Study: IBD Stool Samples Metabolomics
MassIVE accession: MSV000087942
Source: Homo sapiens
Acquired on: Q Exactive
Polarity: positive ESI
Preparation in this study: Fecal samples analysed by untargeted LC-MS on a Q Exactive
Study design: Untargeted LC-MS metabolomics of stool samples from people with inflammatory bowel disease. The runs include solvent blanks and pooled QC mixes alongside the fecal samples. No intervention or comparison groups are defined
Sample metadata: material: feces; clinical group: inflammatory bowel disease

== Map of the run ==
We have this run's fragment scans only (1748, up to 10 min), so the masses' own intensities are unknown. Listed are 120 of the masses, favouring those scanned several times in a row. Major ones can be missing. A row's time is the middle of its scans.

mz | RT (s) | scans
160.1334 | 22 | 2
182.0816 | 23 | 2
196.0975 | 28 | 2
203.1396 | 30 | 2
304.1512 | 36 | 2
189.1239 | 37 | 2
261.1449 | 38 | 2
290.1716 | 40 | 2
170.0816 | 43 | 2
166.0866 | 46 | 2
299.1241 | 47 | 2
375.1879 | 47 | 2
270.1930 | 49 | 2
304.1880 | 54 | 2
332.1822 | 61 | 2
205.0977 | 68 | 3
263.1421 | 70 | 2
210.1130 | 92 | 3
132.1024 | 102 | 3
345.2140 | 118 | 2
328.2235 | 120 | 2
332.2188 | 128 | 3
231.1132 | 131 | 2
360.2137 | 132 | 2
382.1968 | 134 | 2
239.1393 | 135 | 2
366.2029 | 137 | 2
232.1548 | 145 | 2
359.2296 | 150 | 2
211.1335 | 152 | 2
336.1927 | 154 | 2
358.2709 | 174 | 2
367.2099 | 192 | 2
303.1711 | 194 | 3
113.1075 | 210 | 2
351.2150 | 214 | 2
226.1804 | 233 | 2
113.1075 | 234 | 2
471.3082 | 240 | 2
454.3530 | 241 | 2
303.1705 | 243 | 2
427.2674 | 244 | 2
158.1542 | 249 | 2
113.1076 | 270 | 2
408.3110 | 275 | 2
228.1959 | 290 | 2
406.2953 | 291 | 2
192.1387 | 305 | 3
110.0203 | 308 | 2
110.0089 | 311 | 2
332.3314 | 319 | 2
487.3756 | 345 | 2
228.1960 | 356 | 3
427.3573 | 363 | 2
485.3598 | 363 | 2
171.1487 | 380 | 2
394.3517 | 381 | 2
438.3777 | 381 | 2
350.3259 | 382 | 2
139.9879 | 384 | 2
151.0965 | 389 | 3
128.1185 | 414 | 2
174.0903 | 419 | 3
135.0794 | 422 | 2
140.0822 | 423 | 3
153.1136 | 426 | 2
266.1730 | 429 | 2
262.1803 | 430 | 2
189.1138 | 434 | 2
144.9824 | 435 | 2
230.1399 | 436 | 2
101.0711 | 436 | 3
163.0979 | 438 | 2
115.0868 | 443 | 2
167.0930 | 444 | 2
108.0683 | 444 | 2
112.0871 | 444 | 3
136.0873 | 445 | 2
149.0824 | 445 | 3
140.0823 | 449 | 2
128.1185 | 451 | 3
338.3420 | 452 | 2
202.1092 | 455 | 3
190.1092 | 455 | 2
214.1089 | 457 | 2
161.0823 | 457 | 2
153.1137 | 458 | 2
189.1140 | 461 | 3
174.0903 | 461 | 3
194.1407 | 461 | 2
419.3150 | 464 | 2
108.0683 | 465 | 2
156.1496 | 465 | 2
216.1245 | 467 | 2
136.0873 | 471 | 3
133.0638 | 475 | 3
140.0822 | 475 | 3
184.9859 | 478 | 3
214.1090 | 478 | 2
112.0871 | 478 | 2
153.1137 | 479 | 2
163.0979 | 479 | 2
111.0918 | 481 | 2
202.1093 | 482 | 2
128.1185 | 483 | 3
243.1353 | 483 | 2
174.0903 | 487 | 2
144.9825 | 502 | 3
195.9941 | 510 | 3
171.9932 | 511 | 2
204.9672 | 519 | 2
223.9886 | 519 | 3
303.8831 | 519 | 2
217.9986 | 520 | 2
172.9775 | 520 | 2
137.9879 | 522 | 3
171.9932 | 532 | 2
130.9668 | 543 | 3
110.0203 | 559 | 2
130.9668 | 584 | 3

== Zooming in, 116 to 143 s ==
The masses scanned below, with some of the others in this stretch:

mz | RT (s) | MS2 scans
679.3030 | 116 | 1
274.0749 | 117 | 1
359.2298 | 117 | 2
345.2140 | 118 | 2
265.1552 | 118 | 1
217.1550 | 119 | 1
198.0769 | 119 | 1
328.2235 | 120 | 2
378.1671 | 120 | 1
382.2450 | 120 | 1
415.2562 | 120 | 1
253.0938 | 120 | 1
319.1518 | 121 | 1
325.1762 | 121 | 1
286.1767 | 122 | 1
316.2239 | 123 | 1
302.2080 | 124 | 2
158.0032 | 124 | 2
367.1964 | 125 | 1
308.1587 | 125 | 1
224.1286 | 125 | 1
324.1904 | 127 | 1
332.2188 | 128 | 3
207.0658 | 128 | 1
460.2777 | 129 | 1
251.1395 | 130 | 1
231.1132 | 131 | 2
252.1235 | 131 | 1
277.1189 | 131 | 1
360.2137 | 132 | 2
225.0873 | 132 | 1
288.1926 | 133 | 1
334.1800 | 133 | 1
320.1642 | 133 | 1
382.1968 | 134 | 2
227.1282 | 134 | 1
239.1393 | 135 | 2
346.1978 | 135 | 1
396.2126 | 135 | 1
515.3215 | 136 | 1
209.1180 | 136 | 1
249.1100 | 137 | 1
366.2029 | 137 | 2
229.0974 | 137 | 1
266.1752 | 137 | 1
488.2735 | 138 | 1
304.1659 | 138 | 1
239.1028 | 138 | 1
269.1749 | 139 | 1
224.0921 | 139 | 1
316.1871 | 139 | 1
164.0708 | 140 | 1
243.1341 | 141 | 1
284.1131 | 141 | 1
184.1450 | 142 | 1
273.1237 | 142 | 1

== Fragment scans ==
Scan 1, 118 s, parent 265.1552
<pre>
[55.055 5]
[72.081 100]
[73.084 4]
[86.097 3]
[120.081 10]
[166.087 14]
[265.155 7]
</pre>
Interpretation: Valylphenylalanine, C14H20N2O3, [M+H]+, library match (level 2). SMILES CC(C)C(N)C(=O)NC(Cc1ccccc1)C(=O)O A positional isomer or stereoisomer could give the same spectrum. Belongs to Carboxylic acids and derivatives.
Fragment ions: 55.055 C4H7+; 72.081 C4H10N+ valine immonium; 86.097 C5H12N+; 120.081 C8H10N+ phenylalanine immonium; 166.087 C9H12NO2+ loss of C5H9NO; 265.155 C14H21N2O3+ (precursor)

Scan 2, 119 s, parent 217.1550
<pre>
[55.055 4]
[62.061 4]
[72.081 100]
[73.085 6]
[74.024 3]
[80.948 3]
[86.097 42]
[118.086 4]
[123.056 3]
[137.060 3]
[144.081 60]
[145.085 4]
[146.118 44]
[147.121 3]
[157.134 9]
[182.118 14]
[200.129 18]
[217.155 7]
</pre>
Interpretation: C10H21N2O3+; most likely C10H20N2O3 as [M+H]+. No structure assigned. Class: Carboxylic acids and derivatives.
Candidates for C10H20N2O3 [M+H]+, with the chance of each: Valylvaline, CC(C)C(N)C(=O)NC(C(=O)O)C(C)C: 0.17; not listed: 0.83
Fragment ions: 72.081 C4H10N+; 86.097 C5H12N+; 146.118 C7H16NO2+ loss of C3H5NO; 157.134 C8H17N2O+ loss of C2H4O2; 182.118 C10H16NO2+ loss of H2O + NH3; 200.129 C10H18NO3+ loss of NH3; 217.155 C10H21N2O3+ (precursor)

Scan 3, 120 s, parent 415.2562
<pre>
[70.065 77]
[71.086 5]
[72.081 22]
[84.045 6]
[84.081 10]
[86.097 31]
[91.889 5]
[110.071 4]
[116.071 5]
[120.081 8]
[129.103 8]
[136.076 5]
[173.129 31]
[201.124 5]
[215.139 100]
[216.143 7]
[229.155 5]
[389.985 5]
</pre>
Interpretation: C19H35N4O6+; most likely C19H34N4O6 as [M+H]+. No structure assigned. Class: Polypeptides.
Candidates for C19H34N4O6 [M+H]+, with the chance of each: CCC(C)C(NC(=O)C(N)CO)C(=O)N1CCCC1C(=O)NC(C(=O)O)C(C)C (in silico): 0.08; CC(C)CC(NC(=O)C(N)CO)C(=O)N1CCCC1C(=O)NC(C(=O)O)C(C)C (in silico): 0.04; not listed: 0.88
Fragment ions: 70.065 C4H8N+; 71.086 C5H11+; 72.081 C4H10N+; 84.045 C4H6NO+; 84.081 C5H10N+; 86.097 C5H12N+; 110.071 C5H8N3+; 116.071 C5H10NO2+; 120.081 C8H10N+; 129.103 C6H13N2O+; 136.076 C8H10NO+; 173.129 C8H17N2O2+; 201.124 C9H17N2O3+; 215.139 C10H19N2O3+; 229.155 C11H21N2O3+

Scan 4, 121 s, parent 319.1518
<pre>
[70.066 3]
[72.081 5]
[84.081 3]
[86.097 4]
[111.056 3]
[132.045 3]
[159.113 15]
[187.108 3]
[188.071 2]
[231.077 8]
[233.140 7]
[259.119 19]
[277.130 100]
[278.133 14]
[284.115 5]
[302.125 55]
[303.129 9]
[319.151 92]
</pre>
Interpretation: Tentative composition C14H19N6O3+.
Fragment ions: 72.081 C4H10N+; 86.097 C5H12N+; 159.113 C7H15N2O2+; 231.077 C12H11N2O3+ loss of C2H8N4; 233.140 C12H17N4O+ loss of C2H2N2O2; 259.119 C13H15N4O2+ loss of CH4N2O; 277.130 C13H17N4O3+ loss of CH2N2; 284.115 C14H14N5O2+ loss of H2O + NH3; 302.125 C14H16N5O3+ loss of NH3; 319.151 C14H19N6O3+ (precursor)

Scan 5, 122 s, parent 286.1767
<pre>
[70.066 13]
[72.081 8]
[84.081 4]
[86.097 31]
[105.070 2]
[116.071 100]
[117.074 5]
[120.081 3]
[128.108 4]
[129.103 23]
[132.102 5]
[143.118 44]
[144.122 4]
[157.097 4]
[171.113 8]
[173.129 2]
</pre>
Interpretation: Tentatively Gly-Ile-Pro, CCC(C)C(NC(=O)CN)C(=O)N1CCCC1C(=O)O or a related isomer (C13H23N3O4, [M+H]+). Class: Carboxylic acids and derivatives.
Fragment ions: 70.066 C4H8N+; 72.081 C4H10N+; 84.081 C5H10N+; 86.097 C5H12N+; 116.071 C5H10NO2+; 129.103 C6H13N2O+; 132.102 C6H14NO2+; 143.118 C7H15N2O+; 157.097 C7H13N2O2+; 171.113 C8H15N2O2+

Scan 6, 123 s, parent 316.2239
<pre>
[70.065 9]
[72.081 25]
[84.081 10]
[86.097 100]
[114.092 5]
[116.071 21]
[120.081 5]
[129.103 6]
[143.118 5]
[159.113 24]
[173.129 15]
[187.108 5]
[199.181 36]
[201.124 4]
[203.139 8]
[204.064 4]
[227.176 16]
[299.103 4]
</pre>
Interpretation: C15H30N3O4+; most likely C15H29N3O4 as [M+H]+. No structure assigned.
Fragment ions: 70.065 C4H8N+; 72.081 C4H10N+; 84.081 C5H10N+; 86.097 C5H12N+; 114.092 C6H12NO+; 116.071 C5H10NO2+; 120.081 C8H10N+; 129.103 C6H13N2O+; 143.118 C7H15N2O+; 159.113 C7H15N2O2+; 173.129 C8H17N2O2+; 187.108 C8H15N2O3+; 199.181 C11H23N2O+; 203.139 C9H19N2O3+; 227.176 C12H23N2O2+ loss of C3H7NO2

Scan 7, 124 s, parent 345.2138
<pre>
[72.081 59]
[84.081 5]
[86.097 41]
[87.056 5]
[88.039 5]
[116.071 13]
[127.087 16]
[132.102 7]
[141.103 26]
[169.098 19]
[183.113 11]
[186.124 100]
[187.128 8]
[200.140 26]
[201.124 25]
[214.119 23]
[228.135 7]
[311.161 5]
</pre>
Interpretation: C15H29N4O5+; most likely C15H28N4O5 as [M+H]+. No structure assigned.
Fragment ions: 72.081 C4H10N+; 84.081 C5H10N+; 86.097 C5H12N+; 87.056 C3H7N2O+; 88.039 C3H6NO2+; 116.071 C5H10NO2+; 127.087 C6H11N2O+; 132.102 C6H14NO2+; 141.103 C7H13N2O+; 169.098 C8H13N2O2+; 183.113 C9H15N2O2+; 186.124 C8H16N3O2+; 200.140 C9H18N3O2+; 201.124 C9H17N2O3+; 214.119 C9H16N3O3+; 228.135 C10H18N3O3+

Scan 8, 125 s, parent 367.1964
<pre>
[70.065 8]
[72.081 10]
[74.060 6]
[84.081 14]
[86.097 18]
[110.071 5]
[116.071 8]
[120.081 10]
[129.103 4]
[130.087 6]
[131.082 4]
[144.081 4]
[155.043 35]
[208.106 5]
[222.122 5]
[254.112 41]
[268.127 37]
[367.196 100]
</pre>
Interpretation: C15H28N4NaO5+; most likely C15H28N4O5 as [M+Na]+. No structure assigned.
Fragment ions: 70.065 C4H8N+; 72.081 C4H10N+; 74.060 C3H8NO+; 84.081 C5H10N+; 86.097 C5H12N+; 110.071 C5H8N3+; 116.071 C5H10NO2+; 120.081 C8H10N+; 129.103 C6H13N2O+; 130.087 C6H12NO2+; 131.082 C5H11N2O2+; 144.081 C10H10N+; 155.043 C4H8N2NaO3+; 208.106 C8H15N3NaO2+; 222.122 C9H17N3NaO2+; 254.112 C9H17N3NaO4+; 268.127 C10H19N3NaO4+ loss of C5H9NO; 367.196 C15H28N4NaO5+ (precursor)

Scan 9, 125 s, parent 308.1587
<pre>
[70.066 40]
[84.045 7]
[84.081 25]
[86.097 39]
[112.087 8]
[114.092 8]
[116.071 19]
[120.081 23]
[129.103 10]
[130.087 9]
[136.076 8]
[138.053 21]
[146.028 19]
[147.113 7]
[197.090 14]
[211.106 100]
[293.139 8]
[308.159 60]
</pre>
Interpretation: Comes out with scan 5, and the two masses fit one molecule, C13H23N3O4, as [M+H]+ there and [M+Na]+ here. So this ion is probably C13H23N3NaO4+.
Fragment ions: 70.066 C4H8N+; 84.045 C4H6NO+; 84.081 C5H10N+; 86.097 C5H12N+; 112.087 C5H10N3+; 114.092 C6H12NO+; 116.071 C5H10NO2+; 120.081 C8H10N+; 129.103 C6H13N2O+; 130.087 C6H12NO2+; 136.076 C8H10NO+; 138.053 C5H9NNaO2+; 147.113 C6H15N2O2+; 197.090 C7H14N2NaO3+; 211.106 C8H16N2NaO3+ loss of C5H7NO; 308.159 C13H23N3NaO4+ (precursor)

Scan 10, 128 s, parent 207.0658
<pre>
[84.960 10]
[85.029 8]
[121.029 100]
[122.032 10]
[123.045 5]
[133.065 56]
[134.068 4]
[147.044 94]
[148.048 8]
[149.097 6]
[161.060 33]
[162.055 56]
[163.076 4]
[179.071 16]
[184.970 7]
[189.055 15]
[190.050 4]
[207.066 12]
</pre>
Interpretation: The ion is C11H11O4+.
Fragment ions: 85.029 C4H5O2+; 121.029 C7H5O2+ loss of C4H6O2; 123.045 C7H7O2+ loss of C4H4O2; 133.065 C9H9O+ loss of C2H2O3; 147.044 C9H7O2+ loss of C2H4O2; 161.060 C10H9O2+ loss of CH2O2; 163.076 C10H11O2+ loss of CO2; 179.071 C10H11O3+ loss of CO; 189.055 C11H9O3+ loss of H2O; 207.066 C11H11O4+ (precursor)

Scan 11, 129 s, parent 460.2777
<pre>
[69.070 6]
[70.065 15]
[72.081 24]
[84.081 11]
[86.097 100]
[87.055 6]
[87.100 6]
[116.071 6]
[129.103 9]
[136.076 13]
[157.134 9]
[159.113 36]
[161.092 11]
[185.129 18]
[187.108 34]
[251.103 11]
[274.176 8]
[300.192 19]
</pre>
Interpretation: C20H38N5O7+; most likely C20H37N5O7 as [M+H]+. No structure assigned. Class: Carboxylic acids and derivatives.
Candidates for C20H37N5O7 [M+H]+, with the chance of each: CCC(C)C(NC(=O)C(NC(=O)C(N)CO)C(C)C)C(=O)NC(C)C(=O)NC(C)C(=O)O (in silico): 0.11; not listed: 0.89
Fragment ions: 69.070 C5H9+; 70.065 C4H8N+; 72.081 C4H10N+; 84.081 C5H10N+; 86.097 C5H12N+; 87.055 C3H7N2O+; 116.071 C5H10NO2+; 129.103 C6H13N2O+; 136.076 C8H10NO+; 157.134 C8H17N2O+; 159.113 C7H15N2O2+; 161.092 C6H13N2O3+; 185.129 C9H17N2O2+; 187.108 C8H15N2O3+; 251.103 C12H15N2O4+; 274.176 C12H24N3O4+; 300.192 C14H26N3O4+

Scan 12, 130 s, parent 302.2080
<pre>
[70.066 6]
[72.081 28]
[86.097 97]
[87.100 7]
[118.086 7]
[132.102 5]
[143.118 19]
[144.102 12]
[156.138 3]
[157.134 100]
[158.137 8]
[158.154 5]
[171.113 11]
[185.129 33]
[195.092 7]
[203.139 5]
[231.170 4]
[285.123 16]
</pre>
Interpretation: C14H28N3O4+; most likely C14H27N3O4 as [M+H]+. No structure assigned.
Fragment ions: 70.066 C4H8N+; 72.081 C4H10N+; 86.097 C5H12N+; 118.086 C5H12NO2+; 132.102 C6H14NO2+; 143.118 C7H15N2O+; 144.102 C7H14NO2+; 157.134 C8H17N2O+; 158.154 C9H20NO+; 171.113 C8H15N2O2+; 185.129 C9H17N2O2+; 203.139 C9H19N2O3+ loss of C5H9NO; 231.170 C11H23N2O3+ loss of C3H5NO

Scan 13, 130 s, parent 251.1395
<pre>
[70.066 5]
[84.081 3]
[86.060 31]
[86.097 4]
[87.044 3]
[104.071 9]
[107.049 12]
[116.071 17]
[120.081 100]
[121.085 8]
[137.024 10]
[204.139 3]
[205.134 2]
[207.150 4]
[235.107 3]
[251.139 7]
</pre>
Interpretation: C13H19N2O3+; most likely C13H18N2O3 as [M+H]+. No structure assigned. Class: Carboxylic acids and derivatives.
Fragment ions: 70.066 C4H8N+; 86.060 C4H8NO+; 86.097 C5H12N+; 104.071 C4H10NO2+; 107.049 C7H7O+; 116.071 C5H10NO2+; 120.081 C8H10N+; 137.024 C7H5O3+; 251.139 C13H19N2O3+ (precursor)

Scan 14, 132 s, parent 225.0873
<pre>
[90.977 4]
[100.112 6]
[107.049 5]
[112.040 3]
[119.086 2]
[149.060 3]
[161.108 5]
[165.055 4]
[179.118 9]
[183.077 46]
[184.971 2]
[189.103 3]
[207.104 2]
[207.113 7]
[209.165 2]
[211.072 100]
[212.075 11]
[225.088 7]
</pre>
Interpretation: C10H13N2O4+; most likely C10H12N2O4 as [M+H]+. No structure assigned.
Fragment ions: 107.049 C7H7O+; 183.077 C8H11N2O3+ loss of C2H2O; 211.072 C9H11N2O4+ loss of CH2; 225.088 C10H13N2O4+ (precursor)

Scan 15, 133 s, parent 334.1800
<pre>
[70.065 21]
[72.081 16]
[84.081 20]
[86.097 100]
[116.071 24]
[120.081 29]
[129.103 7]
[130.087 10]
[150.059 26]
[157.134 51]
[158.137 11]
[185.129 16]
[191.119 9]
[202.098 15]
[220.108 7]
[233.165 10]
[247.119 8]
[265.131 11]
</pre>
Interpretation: C14H28N3O4S+; most likely C14H27N3O4S as [M+H]+. No structure assigned.
Fragment ions: 70.065 C4H8N+; 72.081 C4H10N+; 84.081 C5H10N+; 86.097 C5H12N+; 116.071 C5H10NO2+; 120.081 C8H10N+; 129.103 C6H13N2O+; 130.087 C6H12NO2+; 150.059 C5H12NO2S+; 157.134 C8H17N2O+; 185.129 C9H17N2O2+; 191.119 C11H15N2O+; 202.098 C11H12N3O+; 220.108 C11H14N3O2+; 233.165 C14H21N2O+

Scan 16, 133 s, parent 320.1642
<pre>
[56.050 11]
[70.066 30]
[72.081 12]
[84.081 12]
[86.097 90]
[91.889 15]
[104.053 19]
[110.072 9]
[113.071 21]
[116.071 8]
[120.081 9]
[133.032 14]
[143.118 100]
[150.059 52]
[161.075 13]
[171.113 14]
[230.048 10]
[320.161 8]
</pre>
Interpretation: C13H26N3O4S+; most likely C13H25N3O4S as [M+H]+. No structure assigned.
Candidates for C13H25N3O4S [M+H]+, with the chance of each: Gly-Leu-Met, CSCCC(NC(=O)C(CC(C)C)NC(=O)CN)C(=O)O: 0.21; Gly-Ile-Met, CCC(C)C(NC(=O)CN)C(=O)NC(CCSC)C(=O)O: 0.04; not listed: 0.75
Fragment ions: 56.050 C3H6N+; 70.066 C4H8N+; 72.081 C4H10N+; 84.081 C5H10N+; 86.097 C5H12N+; 104.053 C4H10NS+; 110.072 C5H8N3+; 113.071 C5H9N2O+; 116.071 C5H10NO2+; 120.081 C8H10N+; 133.032 C5H9O2S+; 143.118 C7H15N2O+; 150.059 C5H12NO2S+; 161.075 C6H13N2OS+; 171.113 C8H15N2O2+; 320.161 C13H26N3O4S+ (precursor)

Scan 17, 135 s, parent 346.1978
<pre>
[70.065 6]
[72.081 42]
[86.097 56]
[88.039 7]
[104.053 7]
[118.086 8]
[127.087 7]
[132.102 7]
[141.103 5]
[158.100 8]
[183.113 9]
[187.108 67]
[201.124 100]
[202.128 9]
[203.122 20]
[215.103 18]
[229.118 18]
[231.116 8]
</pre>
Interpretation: C15H28N3O6+; most likely C15H27N3O6 as [M+H]+. No structure assigned. Class: Polypeptides.
Candidates for C15H27N3O6 [M+H]+, with the chance of each: Val-Asp-Ile, CCC(C)C(NC(=O)C(CC(=O)O)NC(=O)C(N)C(C)C)C(=O)O: 0.09; Val-Asp-Leu, CC(C)CC(NC(=O)C(CC(=O)O)NC(=O)C(N)C(C)C)C(=O)O: 0.07; not listed: 0.84
Fragment ions: 70.065 C4H8N+; 72.081 C4H10N+; 86.097 C5H12N+; 88.039 C3H6NO2+; 118.086 C5H12NO2+; 127.087 C6H11N2O+; 132.102 C6H14NO2+; 141.103 C7H13N2O+; 183.113 C9H15N2O2+; 187.108 C8H15N2O3+; 201.124 C9H17N2O3+; 215.103 C9H15N2O4+; 229.118 C10H17N2O4+

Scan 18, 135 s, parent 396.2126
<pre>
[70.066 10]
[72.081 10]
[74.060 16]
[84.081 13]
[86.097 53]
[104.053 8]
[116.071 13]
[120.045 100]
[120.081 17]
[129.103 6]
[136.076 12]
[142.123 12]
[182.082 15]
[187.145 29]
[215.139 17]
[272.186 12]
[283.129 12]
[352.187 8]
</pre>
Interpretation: C19H30N3O6+; most likely C19H29N3O6 as [M+H]+. No structure assigned.
Fragment ions: 70.066 C4H8N+; 72.081 C4H10N+; 74.060 C3H8NO+; 84.081 C5H10N+; 86.097 C5H12N+; 116.071 C5H10NO2+; 120.045 C7H6NO+; 120.081 C8H10N+; 129.103 C6H13N2O+; 136.076 C8H10NO+; 142.123 C8H16NO+; 182.082 C9H12NO3+; 187.145 C9H19N2O2+; 215.139 C10H19N2O3+; 272.186 C14H26NO4+; 283.129 C13H19N2O5+; 352.187 C17H26N3O5+ loss of C2H4O

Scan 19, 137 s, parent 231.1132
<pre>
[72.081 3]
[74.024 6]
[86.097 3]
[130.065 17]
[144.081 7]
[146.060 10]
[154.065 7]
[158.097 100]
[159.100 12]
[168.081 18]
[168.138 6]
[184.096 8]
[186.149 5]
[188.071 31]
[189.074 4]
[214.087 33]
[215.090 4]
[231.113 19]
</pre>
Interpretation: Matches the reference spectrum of Tetrahydroharman-3-carboxylic acid. Formula C13H14N2O2, ion [M+H]+, structure C1(C(=O)O)Cc2c([nH]c3ccccc23)C(C)N1. A positional isomer or stereoisomer could give the same spectrum.
Fragment ions: 74.024 C2H4NO2+; 130.065 C9H8N+ indolylmethyl (quinolinium); 144.081 C10H10N+ loss of C3H5NO2; 146.060 C9H8NO+ loss of C4H7NO; 154.065 C11H8N+ loss of C2H7NO2; 158.097 C11H12N+ loss of C2H3NO2; 168.081 C12H10N+ loss of CH5NO2; 188.071 C11H10NO2+ loss of C2H5N; 214.087 C13H12NO2+ loss of NH3; 231.113 C13H15N2O2+ (precursor)

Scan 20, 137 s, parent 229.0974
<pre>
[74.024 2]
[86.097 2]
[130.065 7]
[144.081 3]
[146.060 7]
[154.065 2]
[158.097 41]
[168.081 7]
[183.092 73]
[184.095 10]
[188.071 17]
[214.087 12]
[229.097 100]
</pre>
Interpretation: The ion is C13H13N2O2+.
Fragment ions: 130.065 C9H8N+ loss of C4H5NO2; 146.060 C9H8NO+ loss of C4H5NO; 158.097 C11H12N+ loss of C2HNO2; 168.081 C12H10N+ loss of CH3NO2; 183.092 C12H11N2+ loss of CH2O2; 188.071 C11H10NO2+ loss of C2H3N; 229.097 C13H13N2O2+ (precursor)

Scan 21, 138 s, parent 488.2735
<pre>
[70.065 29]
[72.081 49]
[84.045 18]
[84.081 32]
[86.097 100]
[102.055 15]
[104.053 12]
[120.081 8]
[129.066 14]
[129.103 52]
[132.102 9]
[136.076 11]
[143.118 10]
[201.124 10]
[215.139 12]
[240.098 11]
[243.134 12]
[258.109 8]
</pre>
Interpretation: C21H38N5O8+; most likely C21H37N5O8 as [M+H]+. No structure assigned.
Fragment ions: 70.065 C4H8N+; 72.081 C4H10N+; 84.045 C4H6NO+; 84.081 C5H10N+; 86.097 C5H12N+; 102.055 C4H8NO2+; 120.081 C8H10N+; 129.066 C5H9N2O2+; 129.103 C6H13N2O+; 132.102 C6H14NO2+; 136.076 C8H10NO+; 143.118 C7H15N2O+; 201.124 C9H17N2O3+; 215.139 C10H19N2O3+; 240.098 C10H14N3O4+; 243.134 C11H19N2O4+; 258.109 C10H16N3O5+

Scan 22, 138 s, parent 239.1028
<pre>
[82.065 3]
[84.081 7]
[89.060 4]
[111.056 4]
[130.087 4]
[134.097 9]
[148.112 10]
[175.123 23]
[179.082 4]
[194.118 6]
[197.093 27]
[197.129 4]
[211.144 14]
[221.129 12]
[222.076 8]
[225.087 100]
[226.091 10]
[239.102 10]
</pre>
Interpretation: C11H15N2O4+; most likely C11H14N2O4 as [M+H]+. No structure assigned.
Fragment ions: 84.081 C5H10N+; 89.060 C4H9O2+; 111.056 C5H7N2O+; 134.097 C9H12N+; 148.112 C10H14N+ loss of CHNO4; 179.082 C9H11N2O2+ loss of C2H4O2; 197.093 C9H13N2O3+ loss of C2H2O; 222.076 C11H12NO4+ loss of NH3; 225.087 C10H13N2O4+ loss of CH2; 239.102 C11H15N2O4+ (precursor)

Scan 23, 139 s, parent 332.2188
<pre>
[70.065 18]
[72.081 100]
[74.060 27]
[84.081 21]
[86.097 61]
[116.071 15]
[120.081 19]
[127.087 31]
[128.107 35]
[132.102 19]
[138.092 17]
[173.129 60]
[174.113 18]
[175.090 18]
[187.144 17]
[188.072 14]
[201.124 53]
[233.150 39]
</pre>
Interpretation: C15H30N3O5+; most likely C15H29N3O5 as [M+H]+. No structure assigned. Class: Polypeptides.
Candidates for C15H29N3O5 [M+H]+, with the chance of each: Val-Thr-Leu, CC(C)CC(NC(=O)C(NC(=O)C(N)C(C)C)C(C)O)C(=O)O: 0.13; Val-Thr-Ile, CCC(C)C(NC(=O)C(NC(=O)C(N)C(C)C)C(C)O)C(=O)O: 0.05; not listed: 0.82
Fragment ions: 70.065 C4H8N+; 72.081 C4H10N+; 74.060 C3H8NO+; 84.081 C5H10N+; 86.097 C5H12N+; 116.071 C5H10NO2+; 120.081 C8H10N+; 127.087 C6H11N2O+; 128.107 C7H14NO+; 132.102 C6H14NO2+; 138.092 C8H12NO+; 173.129 C8H17N2O2+; 174.113 C8H16NO3+; 187.144 C9H19N2O2+; 201.124 C9H17N2O3+; 233.150 C10H21N2O4+ loss of C5H9NO

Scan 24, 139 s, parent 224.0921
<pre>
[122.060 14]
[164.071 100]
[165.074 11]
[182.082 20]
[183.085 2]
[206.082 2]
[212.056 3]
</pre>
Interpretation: The ion is C11H14NO4+. Class: Phenylpropanoic acids.
Fragment ions: 122.060 C7H8NO+; 164.071 C9H10NO2+ loss of C2H4O2; 182.082 C9H12NO3+ loss of C2H2O

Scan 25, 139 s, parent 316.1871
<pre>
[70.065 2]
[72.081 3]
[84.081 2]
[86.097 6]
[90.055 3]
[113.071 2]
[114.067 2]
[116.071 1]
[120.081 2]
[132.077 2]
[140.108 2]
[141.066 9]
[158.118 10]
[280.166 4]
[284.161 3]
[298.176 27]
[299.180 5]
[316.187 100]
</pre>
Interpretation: The ion is C14H26N3O5+.
Fragment ions: 70.065 C4H8N+; 72.081 C4H10N+; 84.081 C5H10N+; 86.097 C5H12N+; 90.055 C3H8NO2+; 113.071 C5H9N2O+; 114.067 C4H8N3O+; 116.071 C5H10NO2+; 120.081 C8H10N+; 132.077 C4H10N3O2+; 140.108 C8H14NO+; 141.066 C6H9N2O2+; 158.118 C8H16NO2+; 280.166 C14H22N3O3+ loss of 2 H2O; 284.161 C13H22N3O4+ loss of CH4O; 298.176 C14H24N3O4+ loss of H2O; 316.187 C14H26N3O5+ (precursor)

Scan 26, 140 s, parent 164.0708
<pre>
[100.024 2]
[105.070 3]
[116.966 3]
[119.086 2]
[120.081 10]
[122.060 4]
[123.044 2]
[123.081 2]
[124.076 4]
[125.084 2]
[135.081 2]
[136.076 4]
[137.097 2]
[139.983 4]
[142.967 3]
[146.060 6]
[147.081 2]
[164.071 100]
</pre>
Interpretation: The ion is C9H10NO2+. Possibly formed in the source.
Fragment ions: 105.070 C8H9+ loss of CHNO2; 120.081 C8H10N+ loss of CO2; 122.060 C7H8NO+ loss of C2H2O; 123.044 C7H7O2+ loss of C2H3N; 136.076 C8H10NO+ loss of CO; 146.060 C9H8NO+ loss of H2O; 164.071 C9H10NO2+ (precursor)

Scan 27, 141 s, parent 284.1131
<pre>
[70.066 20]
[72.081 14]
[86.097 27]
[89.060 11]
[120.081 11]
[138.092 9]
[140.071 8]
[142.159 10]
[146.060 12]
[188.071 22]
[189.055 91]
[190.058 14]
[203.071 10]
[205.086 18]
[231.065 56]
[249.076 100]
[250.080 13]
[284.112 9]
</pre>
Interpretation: The ion is C13H18NO6+.
Fragment ions: 89.060 C4H9O2+; 188.071 C11H10NO2+; 189.055 C11H9O3+; 203.071 C12H11O3+; 205.086 C12H13O3+ loss of CH5NO3; 231.065 C13H11O4+ loss of 2 H2O + NH3; 249.076 C13H13O5+ loss of H2O + NH3; 284.112 C13H18NO6+ (precursor)

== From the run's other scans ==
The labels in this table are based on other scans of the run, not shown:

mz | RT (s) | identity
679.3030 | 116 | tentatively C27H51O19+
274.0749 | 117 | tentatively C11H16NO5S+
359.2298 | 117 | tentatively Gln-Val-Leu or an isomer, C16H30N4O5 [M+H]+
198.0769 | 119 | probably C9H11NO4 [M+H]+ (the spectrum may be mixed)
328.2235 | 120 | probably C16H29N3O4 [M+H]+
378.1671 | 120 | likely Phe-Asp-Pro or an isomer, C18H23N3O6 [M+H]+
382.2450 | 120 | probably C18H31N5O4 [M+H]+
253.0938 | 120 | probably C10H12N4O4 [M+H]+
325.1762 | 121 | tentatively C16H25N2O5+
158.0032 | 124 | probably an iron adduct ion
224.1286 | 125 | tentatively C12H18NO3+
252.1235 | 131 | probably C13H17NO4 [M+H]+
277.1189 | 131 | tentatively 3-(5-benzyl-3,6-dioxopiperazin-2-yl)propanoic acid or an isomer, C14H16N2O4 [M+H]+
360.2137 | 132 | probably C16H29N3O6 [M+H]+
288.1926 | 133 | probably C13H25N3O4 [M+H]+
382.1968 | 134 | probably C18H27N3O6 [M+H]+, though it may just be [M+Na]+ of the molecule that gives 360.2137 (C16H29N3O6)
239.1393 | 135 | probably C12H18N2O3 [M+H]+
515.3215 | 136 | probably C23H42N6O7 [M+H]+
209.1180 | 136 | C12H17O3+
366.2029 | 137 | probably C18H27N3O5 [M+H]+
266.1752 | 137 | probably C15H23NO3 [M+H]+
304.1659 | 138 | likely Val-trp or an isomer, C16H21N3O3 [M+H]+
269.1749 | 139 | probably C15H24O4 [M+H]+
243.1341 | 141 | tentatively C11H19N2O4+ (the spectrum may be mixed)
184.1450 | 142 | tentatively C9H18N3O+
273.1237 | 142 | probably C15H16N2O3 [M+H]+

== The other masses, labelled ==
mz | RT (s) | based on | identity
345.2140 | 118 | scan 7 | probably C15H28N4O5 [M+H]+
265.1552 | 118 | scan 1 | putatively Valylphenylalanine, C14H20N2O3 [M+H]+
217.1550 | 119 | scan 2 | probably C10H20N2O3 [M+H]+
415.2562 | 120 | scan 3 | probably C19H34N4O6 [M+H]+
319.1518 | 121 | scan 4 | tentatively C14H19N6O3+
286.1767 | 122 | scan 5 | tentatively Gly-Ile-Pro or an isomer, C13H23N3O4 [M+H]+
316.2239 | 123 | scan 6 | probably C15H29N3O4 [M+H]+
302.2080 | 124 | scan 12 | probably C14H27N3O4 [M+H]+
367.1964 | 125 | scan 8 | probably C15H28N4O5 [M+Na]+
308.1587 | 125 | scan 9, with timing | probably [M+Na]+ of the molecule that gives 286.1767 (tentatively Gly-Ile-Pro or an isomer)
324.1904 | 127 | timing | probably [M+Na]+ of the molecule that gives 302.2080 (C14H27N3O4)
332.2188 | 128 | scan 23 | probably C15H29N3O5 [M+H]+
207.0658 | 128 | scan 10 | C11H11O4+
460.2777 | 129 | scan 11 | probably C20H37N5O7 [M+H]+
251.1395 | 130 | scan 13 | probably C13H18N2O3 [M+H]+
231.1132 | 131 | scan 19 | putatively Tetrahydroharman-3-carboxylic acid, C13H14N2O2 [M+H]+
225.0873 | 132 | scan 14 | probably C10H12N2O4 [M+H]+
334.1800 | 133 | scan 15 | probably C14H27N3O4S [M+H]+
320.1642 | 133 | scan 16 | probably C13H25N3O4S [M+H]+
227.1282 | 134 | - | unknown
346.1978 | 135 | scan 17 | probably C15H27N3O6 [M+H]+
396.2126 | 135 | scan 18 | probably C19H29N3O6 [M+H]+
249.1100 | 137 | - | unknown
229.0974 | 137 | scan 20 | C13H13N2O2+
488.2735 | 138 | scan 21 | probably C21H37N5O8 [M+H]+
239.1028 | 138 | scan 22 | probably C11H14N2O4 [M+H]+
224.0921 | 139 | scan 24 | C11H14NO4+
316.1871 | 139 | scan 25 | C14H26N3O5+
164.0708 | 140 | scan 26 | C9H10NO2+
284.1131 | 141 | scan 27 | C13H18NO6+

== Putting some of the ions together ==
- At 122 s, 2 masses probably come from one molecule, tentatively Gly-Ile-Pro or an isomer (C13H23N3O4): 286.1767 [M+H]+ and 308.1587 [M+Na]+.
- At 124 s, 2 masses probably come from one molecule, C14H27N3O4: 302.2080 [M+H]+ and 324.1904 [M+Na]+.